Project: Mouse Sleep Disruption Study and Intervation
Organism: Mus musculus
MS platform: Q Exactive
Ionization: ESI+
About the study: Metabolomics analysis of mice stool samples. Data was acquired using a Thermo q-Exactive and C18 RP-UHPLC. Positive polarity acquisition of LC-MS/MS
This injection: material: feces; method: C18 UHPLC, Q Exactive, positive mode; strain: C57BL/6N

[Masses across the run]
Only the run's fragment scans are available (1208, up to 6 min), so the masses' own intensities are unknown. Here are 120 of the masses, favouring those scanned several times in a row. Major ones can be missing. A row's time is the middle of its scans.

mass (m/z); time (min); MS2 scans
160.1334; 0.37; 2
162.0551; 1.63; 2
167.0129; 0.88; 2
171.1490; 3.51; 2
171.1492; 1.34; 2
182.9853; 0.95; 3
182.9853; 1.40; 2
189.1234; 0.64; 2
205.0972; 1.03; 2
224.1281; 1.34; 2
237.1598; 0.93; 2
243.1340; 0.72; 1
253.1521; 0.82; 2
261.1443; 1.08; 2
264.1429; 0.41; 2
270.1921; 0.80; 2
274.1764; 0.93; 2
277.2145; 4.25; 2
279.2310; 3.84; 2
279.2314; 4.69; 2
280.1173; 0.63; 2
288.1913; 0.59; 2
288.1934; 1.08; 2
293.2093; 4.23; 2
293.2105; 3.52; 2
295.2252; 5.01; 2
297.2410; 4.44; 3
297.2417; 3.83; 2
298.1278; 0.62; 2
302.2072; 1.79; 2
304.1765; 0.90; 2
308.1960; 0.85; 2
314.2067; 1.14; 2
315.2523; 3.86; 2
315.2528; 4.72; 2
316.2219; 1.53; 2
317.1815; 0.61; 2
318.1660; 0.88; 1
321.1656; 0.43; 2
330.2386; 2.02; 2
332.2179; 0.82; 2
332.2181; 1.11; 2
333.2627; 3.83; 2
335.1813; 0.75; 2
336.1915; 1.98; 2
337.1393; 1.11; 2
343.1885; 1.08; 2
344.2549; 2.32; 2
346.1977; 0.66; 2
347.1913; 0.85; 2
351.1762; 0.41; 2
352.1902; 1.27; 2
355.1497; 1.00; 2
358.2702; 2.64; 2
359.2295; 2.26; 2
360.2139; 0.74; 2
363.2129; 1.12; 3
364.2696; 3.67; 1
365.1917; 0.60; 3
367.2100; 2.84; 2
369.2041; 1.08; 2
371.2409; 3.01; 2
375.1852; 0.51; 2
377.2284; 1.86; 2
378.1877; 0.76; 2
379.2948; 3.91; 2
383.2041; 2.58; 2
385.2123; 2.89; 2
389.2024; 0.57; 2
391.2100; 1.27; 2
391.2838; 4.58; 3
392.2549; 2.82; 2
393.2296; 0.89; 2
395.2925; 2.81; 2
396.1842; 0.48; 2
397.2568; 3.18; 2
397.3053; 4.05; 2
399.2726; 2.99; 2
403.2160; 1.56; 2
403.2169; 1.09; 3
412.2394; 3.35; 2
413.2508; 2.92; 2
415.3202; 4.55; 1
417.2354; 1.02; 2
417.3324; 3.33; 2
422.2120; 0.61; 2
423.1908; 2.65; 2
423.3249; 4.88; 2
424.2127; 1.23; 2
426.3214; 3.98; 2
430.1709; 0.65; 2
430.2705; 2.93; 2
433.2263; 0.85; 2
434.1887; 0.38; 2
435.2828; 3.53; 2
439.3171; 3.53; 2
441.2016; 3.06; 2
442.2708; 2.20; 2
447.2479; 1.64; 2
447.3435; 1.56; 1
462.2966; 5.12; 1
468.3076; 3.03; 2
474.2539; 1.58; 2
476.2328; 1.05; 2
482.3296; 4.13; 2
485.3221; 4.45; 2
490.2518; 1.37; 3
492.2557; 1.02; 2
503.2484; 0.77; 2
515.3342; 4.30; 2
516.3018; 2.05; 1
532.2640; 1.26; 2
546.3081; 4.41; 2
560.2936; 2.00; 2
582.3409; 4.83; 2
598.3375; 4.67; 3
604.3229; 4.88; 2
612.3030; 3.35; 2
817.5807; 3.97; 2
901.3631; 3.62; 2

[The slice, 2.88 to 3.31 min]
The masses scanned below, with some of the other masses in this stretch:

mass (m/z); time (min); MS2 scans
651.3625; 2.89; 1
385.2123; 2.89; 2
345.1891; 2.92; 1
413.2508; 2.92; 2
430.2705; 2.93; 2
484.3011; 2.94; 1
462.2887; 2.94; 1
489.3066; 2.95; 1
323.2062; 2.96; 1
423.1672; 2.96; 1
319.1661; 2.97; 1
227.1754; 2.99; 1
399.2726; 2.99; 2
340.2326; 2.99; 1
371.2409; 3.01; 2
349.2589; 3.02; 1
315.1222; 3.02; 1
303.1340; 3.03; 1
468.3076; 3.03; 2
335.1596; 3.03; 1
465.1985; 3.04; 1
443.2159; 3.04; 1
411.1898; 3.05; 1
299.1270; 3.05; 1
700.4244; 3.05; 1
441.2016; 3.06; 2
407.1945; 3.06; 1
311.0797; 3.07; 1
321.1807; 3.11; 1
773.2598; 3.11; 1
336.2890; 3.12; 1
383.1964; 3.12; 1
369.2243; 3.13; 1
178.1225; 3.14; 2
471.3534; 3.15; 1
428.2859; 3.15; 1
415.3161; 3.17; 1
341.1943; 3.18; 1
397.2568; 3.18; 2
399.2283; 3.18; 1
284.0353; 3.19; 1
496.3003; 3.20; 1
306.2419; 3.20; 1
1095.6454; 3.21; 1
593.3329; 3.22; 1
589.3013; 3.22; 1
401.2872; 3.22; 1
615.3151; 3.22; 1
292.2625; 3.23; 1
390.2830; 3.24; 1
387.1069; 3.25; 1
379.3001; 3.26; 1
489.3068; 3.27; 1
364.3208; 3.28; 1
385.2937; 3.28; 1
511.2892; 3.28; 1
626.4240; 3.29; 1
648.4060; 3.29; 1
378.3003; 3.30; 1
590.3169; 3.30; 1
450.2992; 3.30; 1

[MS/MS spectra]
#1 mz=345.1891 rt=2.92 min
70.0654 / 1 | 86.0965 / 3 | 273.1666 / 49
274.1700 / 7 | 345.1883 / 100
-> Ion C15H30NaO7+, likely [M+Na]+ of C15H30O7; structure open. A better scan would help confirm this. Estimated probability 0.81.
Candidates for C15H30O7 [M+Na]+, with the chance of each: 39% CCCCOCCOCCOCCOCCOCCC(=O)O; 7% CC(O)COC(C)COC(C)COC(C)COCCC(=O)O; 54% other
Annotated peaks: 273.1666 = C12H26NaO5+ loss of C3H4O2; 345.1883 = C15H30NaO7+ precursor

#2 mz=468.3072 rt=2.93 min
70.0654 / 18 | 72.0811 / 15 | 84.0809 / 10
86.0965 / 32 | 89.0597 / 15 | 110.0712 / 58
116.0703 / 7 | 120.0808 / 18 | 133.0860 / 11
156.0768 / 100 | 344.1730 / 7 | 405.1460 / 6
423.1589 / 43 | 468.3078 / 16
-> Tentative composition C24H42N3O6+. A better scan would help confirm this. Estimated probability 0.73.
Annotated peaks: 70.0654 = C4H8N+; 72.0811 = C4H10N+; 84.0809 = C5H10N+; 86.0965 = C5H12N+; 110.0712 = C5H8N3+; 116.0703 = C5H10NO2+; 156.0768 = C6H10N3O2+; 468.3078 = C24H42N3O6+ precursor

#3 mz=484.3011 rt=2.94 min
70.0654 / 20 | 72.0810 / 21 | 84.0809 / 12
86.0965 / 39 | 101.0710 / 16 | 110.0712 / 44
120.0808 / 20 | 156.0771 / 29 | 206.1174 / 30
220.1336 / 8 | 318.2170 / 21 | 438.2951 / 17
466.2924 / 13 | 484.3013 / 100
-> Ion C24H42N3O7+, likely [M+H]+ of C24H41N3O7; structure open. Estimated probability 0.76. Class: Carboxylic acids and derivatives. A better scan would help confirm this.
Annotated peaks: 70.0654 = C4H8N+; 72.0810 = C4H10N+; 84.0809 = C5H10N+; 86.0965 = C5H12N+; 101.0710 = C4H9N2O+; 110.0712 = C5H8N3+; 156.0771 = C6H10N3O2+; 206.1174 = C12H16NO2+; 220.1336 = C13H18NO2+; 318.2170 = C18H28N3O2+ loss of C6H14O5; 438.2951 = C23H40N3O5+ loss of CH2O2; 466.2924 = C24H40N3O6+ loss of H2O; 484.3013 = C24H42N3O7+ precursor

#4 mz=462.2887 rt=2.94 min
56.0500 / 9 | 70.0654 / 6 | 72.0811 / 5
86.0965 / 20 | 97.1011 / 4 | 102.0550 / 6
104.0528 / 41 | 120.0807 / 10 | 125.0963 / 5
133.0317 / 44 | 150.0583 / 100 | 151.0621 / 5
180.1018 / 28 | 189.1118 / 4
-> Tentative composition C23H44NO6S+. Estimated probability 0.72.
Annotated peaks: 56.0500 = C3H6N+; 70.0654 = C4H8N+; 72.0811 = C4H10N+; 86.0965 = C5H12N+; 97.1011 = C7H13+; 102.0550 = C4H8NO2+; 104.0528 = C4H10NS+; 125.0963 = C8H13O+; 133.0317 = C5H9O2S+; 150.0583 = C5H12NO2S+; 180.1018 = C10H14NO2+

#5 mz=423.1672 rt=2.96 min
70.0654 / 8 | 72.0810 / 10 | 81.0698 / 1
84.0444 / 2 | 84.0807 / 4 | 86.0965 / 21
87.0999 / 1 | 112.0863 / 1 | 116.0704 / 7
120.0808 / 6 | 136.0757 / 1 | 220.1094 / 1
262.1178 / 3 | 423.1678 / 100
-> Ion C22H28KN2O4+, likely [M+K]+ of C22H28N2O4; structure open. Another ion of the same compound would help confirm this. Estimated probability 0.86.
Annotated peaks: 70.0654 = C4H8N+; 72.0810 = C4H10N+; 81.0698 = C6H9+; 84.0444 = C4H6NO+; 84.0807 = C5H10N+; 86.0965 = C5H12N+; 116.0704 = C5H10NO2+; 136.0757 = C8H10NO+; 220.1094 = C11H19KNO+; 423.1678 = C22H28KN2O4+ precursor

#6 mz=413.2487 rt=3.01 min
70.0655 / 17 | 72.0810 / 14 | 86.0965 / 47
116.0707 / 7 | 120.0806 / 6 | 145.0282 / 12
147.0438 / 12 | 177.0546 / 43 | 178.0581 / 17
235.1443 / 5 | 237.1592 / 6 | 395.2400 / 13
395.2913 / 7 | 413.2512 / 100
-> Precursor loses H2O to 395.2400. By mass alone: 116.0707 C5H10NO2+, 86.0965 C5H12N+, 72.0810 C4H10N+, 70.0655 C4H8N+. Formula: undetermined. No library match.

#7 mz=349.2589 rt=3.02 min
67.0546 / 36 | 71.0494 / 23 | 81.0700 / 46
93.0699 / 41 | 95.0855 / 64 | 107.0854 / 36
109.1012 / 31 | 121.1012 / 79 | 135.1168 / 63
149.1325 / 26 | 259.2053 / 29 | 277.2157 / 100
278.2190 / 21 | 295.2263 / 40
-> Precursor loses 3 H2O to 295.2263. By mass alone: 149.1325 C11H17+, 135.1168 C10H15+, 121.1012 C9H13+, 109.1012 C8H13+, 107.0854 C8H11+, 95.0855 C7H11+, 93.0699 C7H9+, 81.0700 C6H9+, 67.0546 C5H7+. Formula: undetermined. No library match.

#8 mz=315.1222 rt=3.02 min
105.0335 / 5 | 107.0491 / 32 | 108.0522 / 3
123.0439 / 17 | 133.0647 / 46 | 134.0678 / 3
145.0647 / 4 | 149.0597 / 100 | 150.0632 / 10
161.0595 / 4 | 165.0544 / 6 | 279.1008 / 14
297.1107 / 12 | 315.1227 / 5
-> Ion C18H19O5+, likely [M+H]+ of C18H18O5; structure open. Estimated probability 0.98. Class: Furanoid lignans.
Candidates for C18H18O5 [M+H]+, with the chance of each: 23% 4-Hydroxyenterolactone, O=C1OCC(Cc2cccc(O)c2)C1Cc1ccc(O)c(O)c1; 20% 4'-Hydroxyenterolactone, O=C1OCC(Cc2ccc(O)c(O)c2)C1Cc1cccc(O)c1; 6% 5-Hydroxyenterolactone, O=C1OCC(Cc2cccc(O)c2)C1Cc1cc(O)cc(O)c1; 5% 2'-Hydroxyenterolactone, O=C1OCC(Cc2cccc(O)c2O)C1Cc1cccc(O)c1; 46% other
Annotated peaks: 105.0335 = C7H5O+; 107.0491 = C7H7O+; 123.0439 = C7H7O2+ loss of C11H12O3; 133.0647 = C9H9O+ loss of C9H10O4; 145.0647 = C10H9O+ loss of C8H10O4; 149.0597 = C9H9O2+ loss of C9H10O3; 161.0595 = C10H9O2+ loss of C8H10O3; 165.0544 = C9H9O3+ loss of C9H10O2; 279.1008 = C18H15O3+ loss of 2 H2O; 297.1107 = C18H17O4+ loss of H2O; 315.1227 = C18H19O5+ precursor

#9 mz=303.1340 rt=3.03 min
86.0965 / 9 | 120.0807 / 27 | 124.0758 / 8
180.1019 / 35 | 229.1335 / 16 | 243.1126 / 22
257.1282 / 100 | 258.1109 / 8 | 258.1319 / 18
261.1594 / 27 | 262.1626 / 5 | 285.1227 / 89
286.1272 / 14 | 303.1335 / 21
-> Ion formula C16H19N2O4+; adduct and structure open. A better scan would help confirm this. Estimated probability 0.94.
Annotated peaks: 86.0965 = C5H12N+; 124.0758 = C7H10NO+ loss of C9H9NO3; 180.1019 = C10H14NO2+ loss of C6H5NO2; 229.1335 = C14H17N2O+ loss of C2H2O3; 243.1126 = C14H15N2O2+ loss of C2H4O2; 257.1282 = C15H17N2O2+ loss of CH2O2; 258.1109 = C15H16NO3+ loss of CH3NO; 285.1227 = C16H17N2O3+ loss of H2O; 303.1335 = C16H19N2O4+ precursor

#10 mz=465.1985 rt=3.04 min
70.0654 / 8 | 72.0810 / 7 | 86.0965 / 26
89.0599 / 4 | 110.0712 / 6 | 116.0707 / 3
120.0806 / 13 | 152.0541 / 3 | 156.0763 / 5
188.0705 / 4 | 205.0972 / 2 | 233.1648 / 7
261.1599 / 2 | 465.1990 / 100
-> Ion C24H30N2NaO6+, likely [M+Na]+ of C24H30N2O6; structure open. Estimated probability 0.91. Class: Cinnamic acids and derivatives. Another ion of the same compound would help confirm this.
Annotated peaks: 70.0654 = C4H8N+; 72.0810 = C4H10N+; 86.0965 = C5H12N+; 116.0707 = C5H10NO2+; 152.0541 = C4H10NO5+; 188.0705 = C11H10NO2+; 233.1648 = C14H21N2O+; 465.1990 = C24H30N2NaO6+ precursor

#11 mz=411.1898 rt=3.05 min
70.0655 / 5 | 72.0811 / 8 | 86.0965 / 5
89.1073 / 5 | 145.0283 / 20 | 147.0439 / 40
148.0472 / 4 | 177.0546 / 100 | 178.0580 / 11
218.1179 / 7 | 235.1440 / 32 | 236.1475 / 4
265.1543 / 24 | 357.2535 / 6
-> [M+H]+ of C23H26N2O5, probably COc1cc(C=CC(=O)NCCCCNC(=O)C=Cc2ccc(O)cc2)ccc1O. Estimated probability 0.71. Class: Cinnamic acids and derivatives.
Candidates for C23H26N2O5 [M+H]+, with the chance of each: 71% COc1cc(C=CC(=O)NCCCCNC(=O)C=Cc2ccc(O)cc2)ccc1O; 4% Coumaroyl feruloylputrescine, COc1cc(C=CC(=O)N(CCCCN)C(=O)C=Cc2ccc(O)cc2)ccc1O; 25% other
Annotated peaks: 70.0655 = C4H8N+; 72.0811 = C4H10N+; 86.0965 = C5H12N+; 89.1073 = C4H13N2+; 145.0283 = C9H5O2+; 147.0439 = C9H7O2+ coumaroyl acylium; 177.0546 = C10H9O3+ feruloyl acylium; 218.1179 = C13H16NO2+ (*CCCCNC(=O)C=Cc1ccc(O)cc1); 235.1440 = C13H19N2O2+ (*NCCCCNC(=O)C=Cc1ccc(O)cc1); 265.1543 = C14H21N2O3+ loss of C9H6O2

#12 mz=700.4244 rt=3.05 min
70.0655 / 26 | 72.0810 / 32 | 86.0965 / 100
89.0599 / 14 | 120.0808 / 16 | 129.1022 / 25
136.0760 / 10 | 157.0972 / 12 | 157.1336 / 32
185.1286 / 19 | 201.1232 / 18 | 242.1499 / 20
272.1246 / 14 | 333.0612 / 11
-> Ion C32H58N7O10+, likely [M+H]+ of C32H57N7O10; structure open. Estimated probability 0.72.
Annotated peaks: 70.0655 = C4H8N+; 72.0810 = C4H10N+; 86.0965 = C5H12N+; 89.0599 = C4H9O2+; 136.0760 = C8H10NO+; 157.0972 = C7H13N2O2+; 157.1336 = C8H17N2O+; 185.1286 = C9H17N2O2+; 201.1232 = C9H17N2O3+; 242.1499 = C11H20N3O3+

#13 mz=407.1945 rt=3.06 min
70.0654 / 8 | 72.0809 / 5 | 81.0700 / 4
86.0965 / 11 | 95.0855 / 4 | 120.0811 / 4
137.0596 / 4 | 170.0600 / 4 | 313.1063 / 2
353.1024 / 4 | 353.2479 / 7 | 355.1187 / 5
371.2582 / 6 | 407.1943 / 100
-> Tentative composition C22H28N2NaO4+. Another ion of the same compound would help confirm this. Estimated probability 0.51.
Annotated peaks: 70.0654 = C4H8N+; 72.0809 = C4H10N+; 81.0700 = C6H9+; 86.0965 = C5H12N+; 95.0855 = C7H11+; 137.0596 = C8H9O2+; 170.0600 = C11H8NO+; 407.1943 = C22H28N2NaO4+ precursor

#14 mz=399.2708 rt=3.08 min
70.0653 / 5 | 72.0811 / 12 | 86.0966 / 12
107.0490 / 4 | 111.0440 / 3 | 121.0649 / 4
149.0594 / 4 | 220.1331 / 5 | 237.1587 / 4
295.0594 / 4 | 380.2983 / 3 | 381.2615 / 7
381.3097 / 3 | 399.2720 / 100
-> Precursor loses H2O to 381.2615. By mass alone: 86.0966 C5H12N+, 72.0811 C4H10N+, 70.0653 C4H8N+. Formula: undetermined. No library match.

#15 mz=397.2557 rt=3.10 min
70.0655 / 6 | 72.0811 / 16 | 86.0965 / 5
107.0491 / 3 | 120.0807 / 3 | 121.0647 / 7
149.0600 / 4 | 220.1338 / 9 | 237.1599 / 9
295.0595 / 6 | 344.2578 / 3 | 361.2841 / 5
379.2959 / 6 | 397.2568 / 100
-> By mass alone: 86.0965 C5H12N+, 72.0811 C4H10N+, 70.0655 C4H8N+. Formula: undetermined. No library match.

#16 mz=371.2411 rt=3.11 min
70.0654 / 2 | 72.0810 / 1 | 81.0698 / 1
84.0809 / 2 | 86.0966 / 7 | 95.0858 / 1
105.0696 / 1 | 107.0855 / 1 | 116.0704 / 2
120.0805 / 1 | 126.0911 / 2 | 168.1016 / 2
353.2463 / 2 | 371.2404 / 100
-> By mass alone: 116.0704 C5H10NO2+, 107.0855 C8H11+, 105.0696 C8H9+, 95.0858 C7H11+, 86.0966 C5H12N+, 84.0809 C5H10N+, 81.0698 C6H9+, 72.0810 C4H10N+, 70.0654 C4H8N+. Formula: undetermined. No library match.

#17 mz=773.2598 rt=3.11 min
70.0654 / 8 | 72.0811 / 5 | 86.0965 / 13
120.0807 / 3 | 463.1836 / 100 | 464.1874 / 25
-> By mass alone: 86.0965 C5H12N+, 70.0654 C4H8N+. Formula: undetermined. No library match.

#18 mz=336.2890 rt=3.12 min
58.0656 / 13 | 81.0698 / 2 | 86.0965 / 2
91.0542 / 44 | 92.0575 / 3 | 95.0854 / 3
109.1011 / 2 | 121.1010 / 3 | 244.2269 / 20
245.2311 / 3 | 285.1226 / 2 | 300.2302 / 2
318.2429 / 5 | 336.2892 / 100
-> Ion C21H38NO2+, likely [M]+ of C21H38NO2; structure open. Estimated probability 0.83. Class: Benzene and substituted derivatives.
Candidates for C21H38NO2 [M]+, with the chance of each: 17% C[N+](C)(CCCCCCCCCCC(O)CO)Cc1ccccc1 (in silico); 83% other
Annotated peaks: 58.0656 = C3H8N+; 81.0698 = C6H9+; 86.0965 = C5H12N+; 91.0542 = C7H7+; 95.0854 = C7H11+; 109.1011 = C8H13+; 121.1010 = C9H13+; 244.2269 = C14H30NO2+ loss of C7H8; 336.2892 = C21H38NO2+ precursor

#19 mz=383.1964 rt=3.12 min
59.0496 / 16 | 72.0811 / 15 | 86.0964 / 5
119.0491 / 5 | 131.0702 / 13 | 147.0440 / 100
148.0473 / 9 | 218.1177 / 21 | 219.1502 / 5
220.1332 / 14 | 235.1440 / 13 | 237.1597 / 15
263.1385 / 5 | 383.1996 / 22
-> Ion C22H27N2O4+, likely [M+H]+ of C22H26N2O4; structure open. Estimated probability 0.93. Class: Cinnamic acids and derivatives.
Candidates for C22H26N2O4 [M+H]+, with the chance of each: 14% O=C(C=Cc1ccc(O)cc1)NCCCCNC(=O)CCc1ccc(O)cc1 (in silico); 86% other
Annotated peaks: 59.0496 = C3H7O+; 72.0811 = C4H10N+; 86.0964 = C5H12N+; 119.0491 = C8H7O+; 131.0702 = C6H11O3+; 147.0440 = C9H7O2+; 218.1177 = C13H16NO2+ loss of C9H11NO2; 219.1502 = C13H19N2O+ loss of C9H8O3; 220.1332 = C13H18NO2+ loss of C9H9NO2; 235.1440 = C13H19N2O2+ loss of C9H8O2; 237.1597 = C13H21N2O2+ loss of C9H6O2; 263.1385 = C14H19N2O3+ loss of C8H8O; 383.1996 = C22H27N2O4+ precursor

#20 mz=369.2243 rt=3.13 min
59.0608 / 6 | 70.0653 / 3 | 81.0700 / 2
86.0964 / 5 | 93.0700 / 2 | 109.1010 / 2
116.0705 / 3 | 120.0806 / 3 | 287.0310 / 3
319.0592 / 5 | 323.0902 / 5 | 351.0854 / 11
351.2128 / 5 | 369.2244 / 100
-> Precursor loses H2O to 351.2128. By mass alone: 116.0705 C5H10NO2+, 109.1010 C8H13+, 93.0700 C7H9+, 86.0964 C5H12N+, 81.0700 C6H9+, 70.0653 C4H8N+, 59.0608 C2H7N2+. Formula: undetermined. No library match.

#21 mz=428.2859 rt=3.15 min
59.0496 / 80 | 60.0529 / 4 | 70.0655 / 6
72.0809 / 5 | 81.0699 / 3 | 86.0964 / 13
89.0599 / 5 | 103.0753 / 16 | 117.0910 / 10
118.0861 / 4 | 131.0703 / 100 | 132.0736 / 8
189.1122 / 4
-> Ion C19H42NO9+, likely [M+NH4]+ of C19H38O9; structure open. Estimated probability 0.86.
Annotated peaks: 59.0496 = C3H7O+; 89.0599 = C4H9O2+; 103.0753 = C5H11O2+; 117.0910 = C6H13O2+; 131.0703 = C6H11O3+; 189.1122 = C9H17O4+

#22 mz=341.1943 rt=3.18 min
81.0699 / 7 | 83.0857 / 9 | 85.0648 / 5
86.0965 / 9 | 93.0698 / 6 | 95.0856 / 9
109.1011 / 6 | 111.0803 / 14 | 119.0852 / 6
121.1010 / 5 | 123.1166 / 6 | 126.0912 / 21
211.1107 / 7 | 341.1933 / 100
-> By mass alone: 123.1166 C9H15+, 121.1010 C9H13+, 119.0852 C9H11+, 109.1011 C8H13+, 95.0856 C7H11+, 93.0698 C7H9+, 86.0965 C5H12N+, 83.0857 C6H11+, 81.0699 C6H9+. Formula candidates: C19H25N4O2+ 0.33. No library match.

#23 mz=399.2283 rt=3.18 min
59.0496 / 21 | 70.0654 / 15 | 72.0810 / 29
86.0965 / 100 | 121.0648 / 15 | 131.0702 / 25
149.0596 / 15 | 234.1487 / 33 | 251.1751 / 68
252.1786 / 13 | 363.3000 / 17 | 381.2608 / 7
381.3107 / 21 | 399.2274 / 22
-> Ion C23H31N2O4+, likely [M+H]+ of C23H30N2O4; structure open. Estimated probability 0.92. Class: Phenols.
Annotated peaks: 59.0496 = C3H7O+; 70.0654 = C4H8N+; 72.0810 = C4H10N+; 86.0965 = C5H12N+; 121.0648 = C8H9O+; 131.0702 = C6H11O3+; 149.0596 = C9H9O2+; 234.1487 = C14H20NO2+ loss of C9H11NO2; 251.1751 = C14H23N2O2+ loss of C9H8O2; 399.2274 = C23H31N2O4+ precursor

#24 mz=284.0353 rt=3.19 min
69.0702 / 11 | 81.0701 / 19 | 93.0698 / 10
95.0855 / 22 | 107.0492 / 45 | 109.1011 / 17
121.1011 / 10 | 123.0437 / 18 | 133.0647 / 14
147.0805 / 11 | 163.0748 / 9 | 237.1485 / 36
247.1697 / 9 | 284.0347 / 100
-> By mass alone: 93.0698 C7H9+, 81.0701 C6H9+, 69.0702 C5H9+. Formula: undetermined. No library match.

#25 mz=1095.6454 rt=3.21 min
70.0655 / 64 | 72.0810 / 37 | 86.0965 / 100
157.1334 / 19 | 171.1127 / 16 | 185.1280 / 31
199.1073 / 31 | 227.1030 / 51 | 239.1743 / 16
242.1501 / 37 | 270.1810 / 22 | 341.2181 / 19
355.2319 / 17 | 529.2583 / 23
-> Tentative composition C50H87N12O15+. A better scan would help confirm this. Estimated probability 0.72.
Annotated peaks: 70.0655 = C4H8N+; 72.0810 = C4H10N+; 86.0965 = C5H12N+; 157.1334 = C8H17N2O+; 171.1127 = C8H15N2O2+; 185.1280 = C9H17N2O2+; 199.1073 = C9H15N2O3+; 242.1501 = C11H20N3O3+; 270.1810 = C13H24N3O3+

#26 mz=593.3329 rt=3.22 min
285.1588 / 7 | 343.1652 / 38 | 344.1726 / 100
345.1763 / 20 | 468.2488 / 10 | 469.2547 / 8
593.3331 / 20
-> Ion C33H45N4O6+, likely [M+H]+ of C33H44N4O6; structure open. Estimated probability 0.74. Class: Tetrapyrroles and derivatives.
Candidates for C33H44N4O6 [M+H]+, with the chance of each: 16% CCC1=C(C)C(Cc2[nH]c(C=C3N=C(CC4NC(=O)C(C)C4CC)C(C)=C3CCC(=O)O)c(CCC(=O)O)c2C)NC1=O (in silico); 84% other
Annotated peaks: 285.1588 = C17H21N2O2+; 343.1652 = C19H23N2O4+; 468.2488 = C26H34N3O5+ loss of C7H11NO; 469.2547 = C28H37O6+ loss of C5H8N4; 593.3331 = C33H45N4O6+ precursor

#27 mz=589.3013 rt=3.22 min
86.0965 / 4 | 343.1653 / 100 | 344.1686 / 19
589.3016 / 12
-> Tentatively C=CC1=C(C)C(CC2=NC(=Cc3[nH]c(CC4NC(=O)C(C)=C4CC)c(C)c3CCC(=O)O)C(CCC(=O)O)=C2C)NC1=O (C33H40N4O6, [M+H]+). Estimated probability 0.54. Class: Tetrapyrroles and derivatives.
Candidates for C33H40N4O6 [M+H]+, with the chance of each: 54% C=CC1=C(C)C(CC2=NC(=Cc3[nH]c(CC4NC(=O)C(C)=C4CC)c(C)c3CCC(=O)O)C(CCC(=O)O)=C2C)NC1=O; 46% other
Annotated peaks: 343.1653 = C19H23N2O4+; 589.3016 = C33H41N4O6+ precursor

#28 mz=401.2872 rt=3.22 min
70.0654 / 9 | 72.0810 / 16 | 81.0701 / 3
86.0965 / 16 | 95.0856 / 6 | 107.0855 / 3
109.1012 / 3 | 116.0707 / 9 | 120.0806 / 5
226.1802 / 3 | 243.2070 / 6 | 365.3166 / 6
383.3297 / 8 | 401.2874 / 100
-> By mass alone: 116.0707 C5H10NO2+, 109.1012 C8H13+, 107.0855 C8H11+, 95.0856 C7H11+, 86.0965 C5H12N+, 81.0701 C6H9+, 72.0810 C4H10N+, 70.0654 C4H8N+. Formula: undetermined. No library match.

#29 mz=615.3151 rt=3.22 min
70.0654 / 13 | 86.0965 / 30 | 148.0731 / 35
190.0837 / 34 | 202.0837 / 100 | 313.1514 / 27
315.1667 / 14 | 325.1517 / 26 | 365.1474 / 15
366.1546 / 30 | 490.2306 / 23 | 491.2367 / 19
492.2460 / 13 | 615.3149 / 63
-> Elutes with scan 26, and the two masses fit one molecule, C33H44N4O6, as [M+H]+ there and [M+Na]+ here. Tentatively Urobilinogen, CCC1=C(C)C(Cc2[nH]c(Cc3[nH]c(CC4NC(=O)C(C)=C4CC)c(C)c3CCC(=O)O)c(CCC(=O)O)c2C)NC1=O (C33H44N4O6, [M+Na]+). Estimated probability 0.64. Class: Tetrapyrroles and derivatives.
Candidates for C33H44N4O6 [M+Na]+, with the chance of each: 64% Urobilinogen, CCC1=C(C)C(Cc2[nH]c(Cc3[nH]c(CC4NC(=O)C(C)=C4CC)c(C)c3CCC(=O)O)c(CCC(=O)O)c2C)NC1=O; 4% CCC1=C(C)C(Cc2[nH]c(Cc3[nH]c(CC4NC(=O)C(CC)=C4C)c(C)c3CCC(=O)O)c(CCC(=O)O)c2C)NC1=O; 32% other
Annotated peaks: 70.0654 = C4H8N+; 86.0965 = C5H12N+; 148.0731 = C7H11NNaO+; 615.3149 = C33H44N4NaO6+ precursor

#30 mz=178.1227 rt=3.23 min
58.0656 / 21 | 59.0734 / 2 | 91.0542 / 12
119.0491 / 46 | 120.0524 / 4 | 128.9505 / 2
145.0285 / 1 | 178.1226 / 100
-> Ion formula C11H16NO+; adduct and structure open. Estimated probability 1.00. Class: Benzene and substituted derivatives.
Candidates for C11H16NO [M]+, with the chance of each: 34% (3-formylphenyl)methyl-trimethylazanium, C[N+](C)(C)Cc1cccc(C=O)c1; 27% (2-formylphenyl)methyl-trimethylazanium, C[N+](C)(C)Cc1ccccc1C=O; 16% trimethyl(phenacyl)azanium, C[N+](C)(C)CC(=O)c1ccccc1; 4% (4-formylphenyl)methyl-trimethylazanium, C[N+](C)(C)Cc1ccc(C=O)cc1; 19% other
Annotated peaks: 58.0656 = C3H8N+ loss of C8H8O; 91.0542 = C7H7+ loss of C4H9NO; 119.0491 = C8H7O+ loss of C3H9N; 178.1226 = C11H16NO+ precursor

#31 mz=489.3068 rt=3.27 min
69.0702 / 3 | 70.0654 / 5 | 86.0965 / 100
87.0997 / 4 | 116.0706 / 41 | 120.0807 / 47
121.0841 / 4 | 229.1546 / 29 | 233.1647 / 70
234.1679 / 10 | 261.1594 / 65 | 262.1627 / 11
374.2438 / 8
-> Ion C26H41N4O5+, likely [M+H]+ of C26H40N4O5; structure open. Estimated probability 0.99. Class: Polypeptides.
Candidates for C26H40N4O5 [M+H]+, with the chance of each: 9% CCC(C)C(N)C(=O)NC(Cc1ccccc1)C(=O)NC(C(=O)N1CCCC1C(=O)O)C(C)CC (in silico); 3% CCC(C)C(N)C(=O)NC(Cc1ccccc1)C(=O)NC(CC(C)C)C(=O)N1CCCC1C(=O)O (in silico); 3% CCC(C)C(NC(=O)C(Cc1ccccc1)NC(=O)C(N)CC(C)C)C(=O)N1CCCC1C(=O)O (in silico); 85% other
Annotated peaks: 70.0654 = C4H8N+; 86.0965 = C5H12N+; 116.0706 = C5H10NO2+; 229.1546 = C11H21N2O3+; 233.1647 = C14H21N2O+; 261.1594 = C15H21N2O2+; 374.2438 = C21H32N3O3+ loss of C5H9NO2

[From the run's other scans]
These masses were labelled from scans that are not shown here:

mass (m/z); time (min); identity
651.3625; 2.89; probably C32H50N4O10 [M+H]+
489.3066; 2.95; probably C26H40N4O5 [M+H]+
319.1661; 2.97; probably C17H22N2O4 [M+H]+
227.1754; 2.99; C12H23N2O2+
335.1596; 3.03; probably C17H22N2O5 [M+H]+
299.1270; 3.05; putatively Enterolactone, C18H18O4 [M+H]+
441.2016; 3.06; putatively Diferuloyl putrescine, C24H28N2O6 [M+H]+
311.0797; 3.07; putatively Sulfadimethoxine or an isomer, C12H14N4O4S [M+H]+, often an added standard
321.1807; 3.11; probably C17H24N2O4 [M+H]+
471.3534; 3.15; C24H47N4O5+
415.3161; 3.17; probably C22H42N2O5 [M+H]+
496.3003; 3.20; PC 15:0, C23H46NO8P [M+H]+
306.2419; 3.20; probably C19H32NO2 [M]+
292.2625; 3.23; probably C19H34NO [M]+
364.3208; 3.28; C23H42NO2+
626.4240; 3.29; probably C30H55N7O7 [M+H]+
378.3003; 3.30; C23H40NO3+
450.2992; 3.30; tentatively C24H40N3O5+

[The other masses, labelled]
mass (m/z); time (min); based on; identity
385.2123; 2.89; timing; probably [M+H]+ of the molecule that gives 423.1672 (C22H28N2O4)
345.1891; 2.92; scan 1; probably C15H30O7 [M+Na]+
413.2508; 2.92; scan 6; unknown
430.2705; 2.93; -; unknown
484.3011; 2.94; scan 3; probably C24H41N3O7 [M+H]+
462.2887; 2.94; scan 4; tentatively C23H44NO6S+
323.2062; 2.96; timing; probably [M+H]+ of the molecule that gives 345.1891 (C15H30O7)
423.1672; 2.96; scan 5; probably C22H28N2O4 [M+K]+
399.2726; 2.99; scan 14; unknown
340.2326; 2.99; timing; probably [M+NH4]+ of the molecule that gives 345.1891 (C15H30O7)
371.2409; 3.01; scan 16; unknown
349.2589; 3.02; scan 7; unknown
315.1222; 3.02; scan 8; probably C18H18O5 [M+H]+
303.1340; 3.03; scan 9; probably C16H19N2O4+
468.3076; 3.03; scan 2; tentatively C24H42N3O6+
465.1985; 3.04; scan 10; probably C24H30N2O6 [M+Na]+
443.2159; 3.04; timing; probably [M+H]+ of the molecule that gives 465.1985 (C24H30N2O6)
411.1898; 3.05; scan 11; likely COc1cc(C=CC(=O)NCCCCNC(=O)C=Cc2ccc(O)cc2)ccc1O, C23H26N2O5 [M+H]+
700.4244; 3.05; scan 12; probably C32H57N7O10 [M+H]+
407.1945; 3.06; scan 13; tentatively C22H28N2NaO4+
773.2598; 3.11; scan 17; unknown
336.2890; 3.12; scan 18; probably C21H38NO2 [M]+
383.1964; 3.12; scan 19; probably C22H26N2O4 [M+H]+
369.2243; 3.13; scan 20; unknown
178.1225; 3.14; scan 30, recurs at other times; C11H16NO+ (perhaps background, or a peak's tail)
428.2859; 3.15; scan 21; probably C19H38O9 [M+NH4]+
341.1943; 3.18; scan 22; unknown
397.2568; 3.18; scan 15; unknown
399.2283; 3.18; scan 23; probably C23H30N2O4 [M+H]+
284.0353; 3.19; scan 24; unknown
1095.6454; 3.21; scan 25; tentatively C50H87N12O15+
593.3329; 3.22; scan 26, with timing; probably [M+H]+ of the molecule that gives 615.3151 (tentatively Urobilinogen)
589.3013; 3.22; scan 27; tentatively C=CC1=C(C)C(CC2=NC(=Cc3[nH]c(CC4NC(=O)C(C)=C4CC)c(C)c3CCC(=O)O)C(CCC(=O)O)=C2C)NC1=O, C33H40N4O6 [M+H]+
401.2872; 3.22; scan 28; unknown
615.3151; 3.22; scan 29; tentatively Urobilinogen, C33H44N4O6 [M+Na]+
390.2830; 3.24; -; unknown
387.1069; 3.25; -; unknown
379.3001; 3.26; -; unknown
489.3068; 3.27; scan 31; probably C26H40N4O5 [M+H]+
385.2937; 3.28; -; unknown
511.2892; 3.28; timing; probably [M+Na]+ of the molecule that gives 489.3068 (C26H40N4O5)
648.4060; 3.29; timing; probably [M+Na]+ of the molecule that gives 626.4240 (C30H55N7O7)
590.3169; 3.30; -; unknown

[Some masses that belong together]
- At 2.92 min, 3 masses probably come from one molecule, C15H30O7: 345.1891 [M+Na]+, 323.2062 [M+H]+ and 340.2326 [M+NH4]+.
- At 2.96 min, 2 masses probably come from one molecule, C22H28N2O4: 423.1672 [M+K]+ and 385.2123 [M+H]+.
- At 3.04 min, 2 masses probably come from one molecule, C24H30N2O6: 465.1985 [M+Na]+ and 443.2159 [M+H]+.
- At 3.22 min, 2 masses probably come from one molecule, tentatively Urobilinogen (C33H44N4O6): 615.3151 [M+Na]+ and 593.3329 [M+H]+.
- At 3.27 min, 2 masses probably come from one molecule, C26H40N4O5: 489.3068 [M+H]+ and 511.2892 [M+Na]+.
- At 3.29 min, 2 masses probably come from one molecule, C30H55N7O7: 626.4240 [M+H]+ and 648.4060 [M+Na]+.